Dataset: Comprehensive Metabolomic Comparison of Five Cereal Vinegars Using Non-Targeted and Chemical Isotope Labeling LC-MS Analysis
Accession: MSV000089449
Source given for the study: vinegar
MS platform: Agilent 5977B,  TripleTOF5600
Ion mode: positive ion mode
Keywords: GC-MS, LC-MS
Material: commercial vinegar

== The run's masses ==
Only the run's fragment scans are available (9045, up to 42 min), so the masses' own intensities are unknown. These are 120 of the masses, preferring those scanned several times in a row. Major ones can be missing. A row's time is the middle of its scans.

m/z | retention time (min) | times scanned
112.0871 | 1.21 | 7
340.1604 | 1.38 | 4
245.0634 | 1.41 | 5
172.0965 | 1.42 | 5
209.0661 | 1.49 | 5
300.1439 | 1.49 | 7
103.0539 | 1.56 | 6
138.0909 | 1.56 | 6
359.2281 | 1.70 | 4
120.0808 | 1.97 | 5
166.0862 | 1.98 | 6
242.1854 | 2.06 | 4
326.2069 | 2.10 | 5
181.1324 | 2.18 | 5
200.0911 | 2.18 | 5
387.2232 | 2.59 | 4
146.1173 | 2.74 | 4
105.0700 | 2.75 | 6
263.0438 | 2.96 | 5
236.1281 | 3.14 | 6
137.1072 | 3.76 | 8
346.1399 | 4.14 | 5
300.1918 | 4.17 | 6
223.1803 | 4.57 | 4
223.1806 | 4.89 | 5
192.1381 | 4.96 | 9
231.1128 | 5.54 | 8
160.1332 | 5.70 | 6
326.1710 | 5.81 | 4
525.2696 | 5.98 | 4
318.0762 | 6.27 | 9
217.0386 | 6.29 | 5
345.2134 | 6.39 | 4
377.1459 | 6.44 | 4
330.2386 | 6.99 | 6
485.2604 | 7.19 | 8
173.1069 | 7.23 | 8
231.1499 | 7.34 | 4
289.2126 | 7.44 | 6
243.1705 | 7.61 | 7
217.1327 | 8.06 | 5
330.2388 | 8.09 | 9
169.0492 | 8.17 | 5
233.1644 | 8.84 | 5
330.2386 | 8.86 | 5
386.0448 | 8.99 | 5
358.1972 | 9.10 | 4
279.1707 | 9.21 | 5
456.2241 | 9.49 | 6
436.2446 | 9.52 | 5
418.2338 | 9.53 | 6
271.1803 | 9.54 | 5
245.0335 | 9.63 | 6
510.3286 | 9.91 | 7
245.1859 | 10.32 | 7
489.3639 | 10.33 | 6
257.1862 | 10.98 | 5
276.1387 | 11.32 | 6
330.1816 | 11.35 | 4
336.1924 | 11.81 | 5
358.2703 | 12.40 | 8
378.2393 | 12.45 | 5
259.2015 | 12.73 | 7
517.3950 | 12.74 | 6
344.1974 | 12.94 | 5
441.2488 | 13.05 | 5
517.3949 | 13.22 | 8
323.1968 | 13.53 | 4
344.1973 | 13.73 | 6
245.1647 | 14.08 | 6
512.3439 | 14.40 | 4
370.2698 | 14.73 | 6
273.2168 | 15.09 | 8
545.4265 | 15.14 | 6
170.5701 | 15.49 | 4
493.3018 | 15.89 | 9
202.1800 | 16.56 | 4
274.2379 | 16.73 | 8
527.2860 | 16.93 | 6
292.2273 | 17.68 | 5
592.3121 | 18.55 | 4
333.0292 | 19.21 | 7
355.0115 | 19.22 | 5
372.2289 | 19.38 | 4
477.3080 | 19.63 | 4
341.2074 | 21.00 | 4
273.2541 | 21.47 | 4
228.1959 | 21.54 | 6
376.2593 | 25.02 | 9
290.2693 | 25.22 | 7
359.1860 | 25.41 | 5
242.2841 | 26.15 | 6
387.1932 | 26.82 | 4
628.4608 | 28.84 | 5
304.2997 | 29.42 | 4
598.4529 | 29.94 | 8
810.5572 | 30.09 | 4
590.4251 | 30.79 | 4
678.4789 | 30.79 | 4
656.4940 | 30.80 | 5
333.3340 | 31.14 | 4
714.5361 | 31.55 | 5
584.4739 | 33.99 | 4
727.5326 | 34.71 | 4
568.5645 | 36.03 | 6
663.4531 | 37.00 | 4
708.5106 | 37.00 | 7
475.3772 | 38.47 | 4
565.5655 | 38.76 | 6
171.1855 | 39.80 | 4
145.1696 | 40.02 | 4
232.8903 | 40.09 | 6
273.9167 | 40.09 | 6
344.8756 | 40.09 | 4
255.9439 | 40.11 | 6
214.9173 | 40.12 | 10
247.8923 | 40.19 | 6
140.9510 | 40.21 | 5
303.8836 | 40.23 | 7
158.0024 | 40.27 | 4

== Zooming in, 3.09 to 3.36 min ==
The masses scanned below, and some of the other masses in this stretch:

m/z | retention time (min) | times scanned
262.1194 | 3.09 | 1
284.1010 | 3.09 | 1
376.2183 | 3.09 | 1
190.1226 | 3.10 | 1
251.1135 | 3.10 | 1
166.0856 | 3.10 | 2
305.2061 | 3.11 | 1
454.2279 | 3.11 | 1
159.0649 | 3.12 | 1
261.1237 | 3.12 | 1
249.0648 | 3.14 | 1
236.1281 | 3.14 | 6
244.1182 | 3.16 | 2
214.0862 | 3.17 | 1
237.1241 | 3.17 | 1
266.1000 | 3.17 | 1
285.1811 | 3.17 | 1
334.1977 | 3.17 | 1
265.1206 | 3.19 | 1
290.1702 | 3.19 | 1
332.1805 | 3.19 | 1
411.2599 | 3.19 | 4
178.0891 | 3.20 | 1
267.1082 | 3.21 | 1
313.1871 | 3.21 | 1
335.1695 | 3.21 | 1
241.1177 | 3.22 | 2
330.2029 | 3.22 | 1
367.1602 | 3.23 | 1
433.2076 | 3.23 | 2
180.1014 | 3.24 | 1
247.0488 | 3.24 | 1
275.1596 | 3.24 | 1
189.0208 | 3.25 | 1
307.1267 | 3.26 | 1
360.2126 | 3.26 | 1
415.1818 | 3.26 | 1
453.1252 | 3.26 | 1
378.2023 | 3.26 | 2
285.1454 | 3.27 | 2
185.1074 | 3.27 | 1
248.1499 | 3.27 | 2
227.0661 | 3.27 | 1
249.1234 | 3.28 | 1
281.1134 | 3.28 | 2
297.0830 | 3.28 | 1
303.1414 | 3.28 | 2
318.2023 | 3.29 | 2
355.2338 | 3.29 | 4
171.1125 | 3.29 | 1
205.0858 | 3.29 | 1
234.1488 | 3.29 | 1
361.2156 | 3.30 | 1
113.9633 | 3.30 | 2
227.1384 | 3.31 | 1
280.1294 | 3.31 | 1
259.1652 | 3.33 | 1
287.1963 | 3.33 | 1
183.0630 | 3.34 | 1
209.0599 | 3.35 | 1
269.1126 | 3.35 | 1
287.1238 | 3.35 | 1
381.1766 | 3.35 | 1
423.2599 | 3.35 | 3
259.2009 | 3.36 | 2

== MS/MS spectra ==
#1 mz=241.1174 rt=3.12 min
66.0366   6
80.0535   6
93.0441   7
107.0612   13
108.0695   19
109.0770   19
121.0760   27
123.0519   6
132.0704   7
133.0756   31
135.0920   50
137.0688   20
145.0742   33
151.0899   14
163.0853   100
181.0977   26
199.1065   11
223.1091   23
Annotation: Best ion formula, uncertain: C11H17N2O4+. A better scan would help confirm this.
Peak formulas, by exact mass:
  93.0441: C5H5N2+
  107.0612: C6H7N2+
  108.0695: C6H8N2+•
  109.0770: C6H9N2+
  121.0760: C7H9N2+
  133.0756: C8H9N2+
  135.0920: C8H11N2+
  181.0977: C9H13N2O2+ (loss of C2H4O2)
  223.1091: C11H15N2O3+ (loss of H2O)

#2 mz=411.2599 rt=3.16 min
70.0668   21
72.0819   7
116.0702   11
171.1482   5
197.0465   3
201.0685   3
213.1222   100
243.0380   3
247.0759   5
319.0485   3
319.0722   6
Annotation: Best ion formula, uncertain: C20H35N4O5+. The call may need more than this one scan.
Candidates for C20H34N4O5 [M+H]+, with the chance of each:
  CC(C)C(N)C(=O)NC(C(=O)N1CCCC1C(=O)N1CCCC1C(=O)O)C(C)C (34%)
  something else (66%)
Peak formulas, by exact mass:
  72.0819: C4H10N+
  116.0702: C5H10NO2+
  213.1222: C10H17N2O3+

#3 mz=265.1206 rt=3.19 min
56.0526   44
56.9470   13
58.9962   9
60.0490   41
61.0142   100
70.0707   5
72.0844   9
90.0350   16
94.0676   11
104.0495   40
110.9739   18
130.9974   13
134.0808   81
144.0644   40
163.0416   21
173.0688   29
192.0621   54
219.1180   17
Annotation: Small ions: 134.0808 C5H12NO3+, 104.0495 C7H6N+, 90.0350 C6H4N+. No formula scored well. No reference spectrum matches.

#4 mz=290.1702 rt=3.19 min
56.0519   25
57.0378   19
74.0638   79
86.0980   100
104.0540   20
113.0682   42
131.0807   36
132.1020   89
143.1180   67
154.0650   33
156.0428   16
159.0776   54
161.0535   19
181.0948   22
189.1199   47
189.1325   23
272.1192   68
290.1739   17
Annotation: Likely formula C12H23N3O5 ([M+H]+, ion C12H24N3O5+).

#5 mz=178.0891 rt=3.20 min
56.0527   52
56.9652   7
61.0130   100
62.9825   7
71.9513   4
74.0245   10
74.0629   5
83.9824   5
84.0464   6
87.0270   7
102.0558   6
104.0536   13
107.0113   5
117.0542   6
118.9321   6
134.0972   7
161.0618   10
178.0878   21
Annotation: Likely formula C7H15NO2S ([M+H]+, ion C7H16NO2S+). Some main peaks are unassigned, so the spectrum may be mixed.

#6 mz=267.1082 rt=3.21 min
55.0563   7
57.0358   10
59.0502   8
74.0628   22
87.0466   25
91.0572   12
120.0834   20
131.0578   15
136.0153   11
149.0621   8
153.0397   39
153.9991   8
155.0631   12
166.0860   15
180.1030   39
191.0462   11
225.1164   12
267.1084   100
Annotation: [M+H]+ of C11H14N4O4; best candidate, uncertain: Doxofylline, Cn1c(=O)c2c(ncn2CC2OCCO2)n(C)c1=O.

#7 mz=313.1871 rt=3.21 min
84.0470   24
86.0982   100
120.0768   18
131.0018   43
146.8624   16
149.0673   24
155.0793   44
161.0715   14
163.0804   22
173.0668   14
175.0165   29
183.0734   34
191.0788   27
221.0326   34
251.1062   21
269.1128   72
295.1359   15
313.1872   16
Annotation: Best ion formula, uncertain: C14H25N4O4+. Some main peaks are unassigned, so the spectrum may be mixed.

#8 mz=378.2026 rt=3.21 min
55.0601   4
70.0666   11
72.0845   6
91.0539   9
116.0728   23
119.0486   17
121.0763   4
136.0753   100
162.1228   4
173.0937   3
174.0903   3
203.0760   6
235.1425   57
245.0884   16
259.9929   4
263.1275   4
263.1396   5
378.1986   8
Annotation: Likely formula C19H27N3O5 ([M+H]+, ion C19H28N3O5+). Likely class: Carboxylic acids and derivatives.
Candidates for C19H27N3O5 [M+H]+, with the chance of each:
  Val-Tyr-Pro, CC(C)C(N)C(=O)NC(Cc1ccc(O)cc1)C(=O)N1CCCC1C(=O)O (27%)
  Tyr-Val-Pro, CC(C)C(NC(=O)C(N)Cc1ccc(O)cc1)C(=O)N1CCCC1C(=O)O (20%)
  something else (53%)
Peak formulas, by exact mass:
  91.0539: C7H7+
  119.0486: C8H7O+
  136.0753: C8H10NO+
  263.1396: C14H19N2O3+
  378.1986: precursor

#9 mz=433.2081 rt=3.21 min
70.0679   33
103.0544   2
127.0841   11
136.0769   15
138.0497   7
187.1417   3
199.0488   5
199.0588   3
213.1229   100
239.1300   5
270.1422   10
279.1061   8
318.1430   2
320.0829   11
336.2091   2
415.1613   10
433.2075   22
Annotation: Likely formula C21H28N4O6 ([M+H]+, ion C21H29N4O6+).
Candidates for C21H28N4O6 [M+H]+, with the chance of each:
  NC(Cc1ccc(O)cc1)C(=O)NCC(=O)N1CCCC1C(=O)N1CCCC1C(=O)O (in silico) (10%)
  NCC(=O)NC(Cc1ccc(O)cc1)C(=O)N1CCCC1C(=O)N1CCCC1C(=O)O (in silico) (7%)
  something else (83%)
Peak formulas, by exact mass:
  136.0769: C8H10NO+
  213.1229: C10H17N2O3+
  239.1300: C14H15N4+
  433.2075: precursor

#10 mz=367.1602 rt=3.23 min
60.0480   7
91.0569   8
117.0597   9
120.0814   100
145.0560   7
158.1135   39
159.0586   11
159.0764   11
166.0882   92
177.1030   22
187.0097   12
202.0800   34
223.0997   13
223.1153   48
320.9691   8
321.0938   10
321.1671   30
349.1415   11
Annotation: Best ion formula, uncertain: C16H28KN2O5+. Another ion of the same compound would help confirm this.

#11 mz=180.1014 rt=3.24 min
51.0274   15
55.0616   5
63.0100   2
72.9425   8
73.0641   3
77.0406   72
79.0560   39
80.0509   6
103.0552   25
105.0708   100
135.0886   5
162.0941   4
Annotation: Best ion formula, uncertain: C10H14NO2+. Another ion of the same compound would help confirm this. Some main peaks are unassigned, so the spectrum may be mixed.

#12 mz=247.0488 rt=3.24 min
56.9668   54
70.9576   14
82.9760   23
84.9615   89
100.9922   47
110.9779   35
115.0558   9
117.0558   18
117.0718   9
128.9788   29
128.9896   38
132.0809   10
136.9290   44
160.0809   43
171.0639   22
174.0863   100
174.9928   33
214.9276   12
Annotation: Precursor loses C6H10O4 to 100.9922. No formula scored well. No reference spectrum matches.

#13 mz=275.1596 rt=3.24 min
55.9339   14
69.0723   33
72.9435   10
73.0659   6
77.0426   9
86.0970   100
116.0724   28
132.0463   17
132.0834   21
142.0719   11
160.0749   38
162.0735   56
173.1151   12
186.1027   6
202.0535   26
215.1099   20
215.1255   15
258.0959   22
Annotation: Likely formula C12H22N2O5 ([M+H]+, ion C12H23N2O5+). Some main peaks are unassigned, so the spectrum may be mixed.

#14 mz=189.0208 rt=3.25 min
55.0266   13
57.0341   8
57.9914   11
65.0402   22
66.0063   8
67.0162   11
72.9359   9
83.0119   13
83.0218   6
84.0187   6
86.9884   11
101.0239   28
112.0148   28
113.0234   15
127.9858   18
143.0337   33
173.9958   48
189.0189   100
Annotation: Small ions: 113.0234 C5H5O3+, 101.0239 C4H5O3+, 57.0341 C3H5O+. No formula scored well. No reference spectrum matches.

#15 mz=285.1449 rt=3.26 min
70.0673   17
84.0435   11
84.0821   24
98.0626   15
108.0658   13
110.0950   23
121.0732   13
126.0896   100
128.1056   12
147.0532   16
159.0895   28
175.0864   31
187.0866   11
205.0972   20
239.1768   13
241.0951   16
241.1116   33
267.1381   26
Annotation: Best ion formula, uncertain: C13H21N2O5+. A better scan would help confirm this.

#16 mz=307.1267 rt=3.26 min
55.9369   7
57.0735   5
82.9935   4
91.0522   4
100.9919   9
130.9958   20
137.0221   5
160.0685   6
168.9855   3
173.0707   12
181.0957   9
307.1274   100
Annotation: Best ion formula, uncertain: C13H20N2NaO5+. Another ion of the same compound would help confirm this.
Peak formulas, by exact mass:
  130.9958: C2H4NaO5+
  137.0221: C5H6NaO3+
  168.9855: C3H2N2NaO5+
  173.0707: C10H9N2O+
  181.0957: C7H14N2NaO2+
  307.1274: precursor

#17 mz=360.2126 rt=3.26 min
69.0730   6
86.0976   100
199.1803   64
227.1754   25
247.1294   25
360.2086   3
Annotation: Likely formula C16H29N3O6 ([M+H]+, ion C16H30N3O6+).
Candidates for C16H29N3O6 [M+H]+, with the chance of each:
  Ile-Ile-Asp, CCC(C)C(N)C(=O)NC(C(=O)NC(CC(=O)O)C(=O)O)C(C)CC (11%)
  Ile-Leu-Asp, CCC(C)C(N)C(=O)NC(CC(C)C)C(=O)NC(CC(=O)O)C(=O)O (9%)
  Leu-Ile-Asp, CCC(C)C(NC(=O)C(N)CC(C)C)C(=O)NC(CC(=O)O)C(=O)O (8%)
  Leu-Leu-Asp, CC(C)CC(N)C(=O)NC(CC(C)C)C(=O)NC(CC(=O)O)C(=O)O (6%)
  something else (66%)
Peak formulas, by exact mass:
  86.0976: C5H12N+
  199.1803: C11H23N2O+
  227.1754: C12H23N2O2+
  247.1294: C10H19N2O5+

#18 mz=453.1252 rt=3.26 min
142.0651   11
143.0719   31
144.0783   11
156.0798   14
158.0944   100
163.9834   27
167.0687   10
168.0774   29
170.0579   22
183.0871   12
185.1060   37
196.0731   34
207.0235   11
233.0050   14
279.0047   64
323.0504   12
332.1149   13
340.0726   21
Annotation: Small ions: 142.0651 C10H8N+. No formula scored well. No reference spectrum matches.

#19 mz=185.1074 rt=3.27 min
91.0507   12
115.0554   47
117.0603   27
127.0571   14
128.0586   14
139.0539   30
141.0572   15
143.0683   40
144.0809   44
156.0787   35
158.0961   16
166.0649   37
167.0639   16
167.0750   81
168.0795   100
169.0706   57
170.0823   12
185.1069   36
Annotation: Best ion formula, uncertain: C12H13N2+. The call may need more than this one scan. Some main peaks are unassigned, so the spectrum may be mixed.

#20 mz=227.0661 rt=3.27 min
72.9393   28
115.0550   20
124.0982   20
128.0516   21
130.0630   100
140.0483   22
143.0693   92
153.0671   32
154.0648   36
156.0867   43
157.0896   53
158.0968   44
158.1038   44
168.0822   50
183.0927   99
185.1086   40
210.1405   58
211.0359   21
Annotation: Precursor loses C2H2O3 to 153.0671. Small ions: 115.0550 C9H7+. No formula scored well. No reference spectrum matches.

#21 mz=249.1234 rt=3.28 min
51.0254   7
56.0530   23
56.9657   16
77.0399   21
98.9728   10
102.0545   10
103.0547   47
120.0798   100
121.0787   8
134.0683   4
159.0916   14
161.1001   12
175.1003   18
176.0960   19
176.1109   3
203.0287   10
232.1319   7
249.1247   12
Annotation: Likely formula C13H16N2O3 ([M+H]+, ion C13H17N2O3+).

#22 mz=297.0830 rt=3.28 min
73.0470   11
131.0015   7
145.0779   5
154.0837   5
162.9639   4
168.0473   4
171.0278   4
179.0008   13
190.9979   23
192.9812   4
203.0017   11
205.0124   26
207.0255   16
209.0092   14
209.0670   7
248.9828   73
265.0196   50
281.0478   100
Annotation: Reads as siloxane background ion.

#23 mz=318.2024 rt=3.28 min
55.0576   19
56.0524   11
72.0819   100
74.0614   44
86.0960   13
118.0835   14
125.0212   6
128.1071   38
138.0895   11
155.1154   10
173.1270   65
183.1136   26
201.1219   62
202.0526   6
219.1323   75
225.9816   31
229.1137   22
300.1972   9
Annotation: Best ion formula, uncertain: C14H28N3O5+. The call may need more than this one scan.

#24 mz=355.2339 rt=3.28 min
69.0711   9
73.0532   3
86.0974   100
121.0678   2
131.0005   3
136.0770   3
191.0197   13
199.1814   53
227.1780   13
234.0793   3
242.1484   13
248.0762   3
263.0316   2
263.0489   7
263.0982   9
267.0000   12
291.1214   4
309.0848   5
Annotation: Small ions: 86.0974 C5H12N+, 69.0711 C5H9+. No formula scored well. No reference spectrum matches.

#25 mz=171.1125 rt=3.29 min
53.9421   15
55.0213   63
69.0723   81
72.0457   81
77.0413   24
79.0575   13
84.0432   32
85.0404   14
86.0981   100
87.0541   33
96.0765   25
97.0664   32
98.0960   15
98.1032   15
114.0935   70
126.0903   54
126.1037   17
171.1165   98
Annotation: Precursor loses CH3NO to 126.0903. Small ions: 98.0960 C6H12N+, 85.0404 C3H5N2O+, 72.0457 C3H6NO+. No formula scored well. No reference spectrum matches.

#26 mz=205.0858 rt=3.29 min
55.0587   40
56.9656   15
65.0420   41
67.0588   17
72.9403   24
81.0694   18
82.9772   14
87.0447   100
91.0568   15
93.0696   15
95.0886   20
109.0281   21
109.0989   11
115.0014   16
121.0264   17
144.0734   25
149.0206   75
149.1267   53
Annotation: Best ion formula, uncertain: C12H13O3+. Some main peaks are unassigned, so the spectrum may be mixed.

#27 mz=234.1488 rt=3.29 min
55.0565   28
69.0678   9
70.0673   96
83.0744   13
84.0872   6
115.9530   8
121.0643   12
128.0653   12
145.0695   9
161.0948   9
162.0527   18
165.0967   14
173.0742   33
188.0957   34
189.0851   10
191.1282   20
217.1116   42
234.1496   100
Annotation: Best ion formula, uncertain: C14H20NO2+. Some main peaks are unassigned, so the spectrum may be mixed.

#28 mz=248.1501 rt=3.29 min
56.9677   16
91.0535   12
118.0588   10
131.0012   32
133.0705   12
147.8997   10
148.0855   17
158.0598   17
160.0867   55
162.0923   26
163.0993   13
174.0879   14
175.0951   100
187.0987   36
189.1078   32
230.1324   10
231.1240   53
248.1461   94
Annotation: Precursor loses NH3 to 231.1240. Small ions: 160.0867 C9H10N3+. No formula scored well. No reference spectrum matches.

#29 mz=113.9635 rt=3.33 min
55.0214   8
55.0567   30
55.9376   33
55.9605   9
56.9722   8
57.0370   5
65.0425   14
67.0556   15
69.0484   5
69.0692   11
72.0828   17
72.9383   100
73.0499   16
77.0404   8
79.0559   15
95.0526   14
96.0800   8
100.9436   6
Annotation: Reads as inorganic or metal-containing ion. A better scan would help confirm this.

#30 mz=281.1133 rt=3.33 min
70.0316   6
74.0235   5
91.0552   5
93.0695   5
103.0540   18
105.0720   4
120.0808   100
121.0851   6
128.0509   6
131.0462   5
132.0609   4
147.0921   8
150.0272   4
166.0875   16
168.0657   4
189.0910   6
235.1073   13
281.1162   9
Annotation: [M+H]+ of C13H16N2O5; best candidate, uncertain: beta-aspartyl-phenylalanine, NC(CC(=O)NC(Cc1ccccc1)C(=O)O)C(=O)O.
Candidates for C13H16N2O5 [M+H]+, with the chance of each:
  beta-aspartyl-phenylalanine, NC(CC(=O)NC(Cc1ccccc1)C(=O)O)C(=O)O (51%)
  Asp-Phe, NC(CC(=O)O)C(=O)NC(Cc1ccccc1)C(=O)O (6%)
  something else (43%)
Peak formulas, by exact mass:
  74.0235: C2H4NO2+
  91.0552: C7H7+
  93.0695: C7H9+
  103.0540: C8H7+
  120.0808: C8H10N+
  131.0462: C4H7N2O3+
  147.0921: C9H11N2+
  166.0875: C9H12NO2+
  168.0657: C8H10NO3+
  189.0910: C12H13O2+ (loss of CH4N2O3)
  235.1073: C12H15N2O3+ (loss of CH2O2)
  281.1162: precursor

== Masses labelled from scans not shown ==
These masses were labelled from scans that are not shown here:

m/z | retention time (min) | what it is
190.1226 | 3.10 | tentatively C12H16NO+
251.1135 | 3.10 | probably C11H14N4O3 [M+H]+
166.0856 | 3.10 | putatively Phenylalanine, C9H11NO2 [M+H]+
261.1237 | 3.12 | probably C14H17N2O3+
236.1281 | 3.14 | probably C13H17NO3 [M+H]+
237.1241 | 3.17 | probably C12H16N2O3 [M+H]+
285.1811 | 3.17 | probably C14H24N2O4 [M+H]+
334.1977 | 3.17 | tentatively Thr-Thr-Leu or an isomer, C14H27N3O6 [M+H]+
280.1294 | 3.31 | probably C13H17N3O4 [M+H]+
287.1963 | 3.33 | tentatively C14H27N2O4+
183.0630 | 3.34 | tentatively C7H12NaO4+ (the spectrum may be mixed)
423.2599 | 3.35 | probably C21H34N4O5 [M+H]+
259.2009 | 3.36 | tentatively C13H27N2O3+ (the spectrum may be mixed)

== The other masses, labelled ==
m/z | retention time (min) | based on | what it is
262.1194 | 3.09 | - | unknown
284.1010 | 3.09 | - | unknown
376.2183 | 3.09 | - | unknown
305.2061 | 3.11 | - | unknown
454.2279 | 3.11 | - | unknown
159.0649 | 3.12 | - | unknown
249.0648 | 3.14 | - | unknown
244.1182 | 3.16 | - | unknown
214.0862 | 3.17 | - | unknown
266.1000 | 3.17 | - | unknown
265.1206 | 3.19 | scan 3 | unknown
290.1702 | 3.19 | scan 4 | probably C12H23N3O5 [M+H]+
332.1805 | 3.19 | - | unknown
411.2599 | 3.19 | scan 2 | tentatively C20H35N4O5+
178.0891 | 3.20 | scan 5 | probably C7H15NO2S [M+H]+ (the spectrum may be mixed)
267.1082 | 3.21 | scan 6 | tentatively Doxofylline, C11H14N4O4 [M+H]+
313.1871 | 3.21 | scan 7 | tentatively C14H25N4O4+ (the spectrum may be mixed)
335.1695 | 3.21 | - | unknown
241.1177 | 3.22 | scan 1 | tentatively C11H17N2O4+
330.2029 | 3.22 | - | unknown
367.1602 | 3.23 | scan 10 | tentatively C16H28KN2O5+
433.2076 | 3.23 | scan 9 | probably C21H28N4O6 [M+H]+
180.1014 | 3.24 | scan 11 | tentatively C10H14NO2+ (the spectrum may be mixed)
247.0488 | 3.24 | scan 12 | unknown
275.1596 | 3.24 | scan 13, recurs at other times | probably C12H22N2O5 [M+H]+ (the spectrum may be mixed) (perhaps background, or a peak's tail)
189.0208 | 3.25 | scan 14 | unknown
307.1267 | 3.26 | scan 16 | tentatively C13H20N2NaO5+
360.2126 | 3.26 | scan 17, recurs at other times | probably C16H29N3O6 [M+H]+ (perhaps background, or a peak's tail)
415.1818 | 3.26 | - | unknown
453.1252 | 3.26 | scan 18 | unknown
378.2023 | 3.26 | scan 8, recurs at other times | probably C19H27N3O5 [M+H]+ (perhaps background, or a peak's tail)
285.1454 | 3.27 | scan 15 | tentatively C13H21N2O5+
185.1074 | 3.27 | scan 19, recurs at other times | tentatively C12H13N2+ (the spectrum may be mixed) (perhaps background, or a peak's tail)
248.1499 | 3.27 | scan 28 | unknown
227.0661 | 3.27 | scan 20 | unknown
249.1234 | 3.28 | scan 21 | probably C13H16N2O3 [M+H]+
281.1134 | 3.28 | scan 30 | tentatively beta-aspartyl-phenylalanine, C13H16N2O5 [M+H]+
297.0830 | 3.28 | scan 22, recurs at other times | probably a siloxane background ion (perhaps background, or a peak's tail)
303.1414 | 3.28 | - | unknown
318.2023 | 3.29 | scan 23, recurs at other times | tentatively C14H28N3O5+ (perhaps background, or a peak's tail)
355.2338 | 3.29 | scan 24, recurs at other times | unknown (perhaps background, or a peak's tail)
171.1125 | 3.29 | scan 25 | unknown
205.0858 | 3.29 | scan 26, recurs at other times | tentatively C12H13O3+ (the spectrum may be mixed) (perhaps background, or a peak's tail)
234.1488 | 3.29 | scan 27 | tentatively C14H20NO2+ (the spectrum may be mixed)
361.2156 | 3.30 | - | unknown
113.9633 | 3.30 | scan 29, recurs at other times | probably an inorganic or metal-containing ion (perhaps background, or a peak's tail)
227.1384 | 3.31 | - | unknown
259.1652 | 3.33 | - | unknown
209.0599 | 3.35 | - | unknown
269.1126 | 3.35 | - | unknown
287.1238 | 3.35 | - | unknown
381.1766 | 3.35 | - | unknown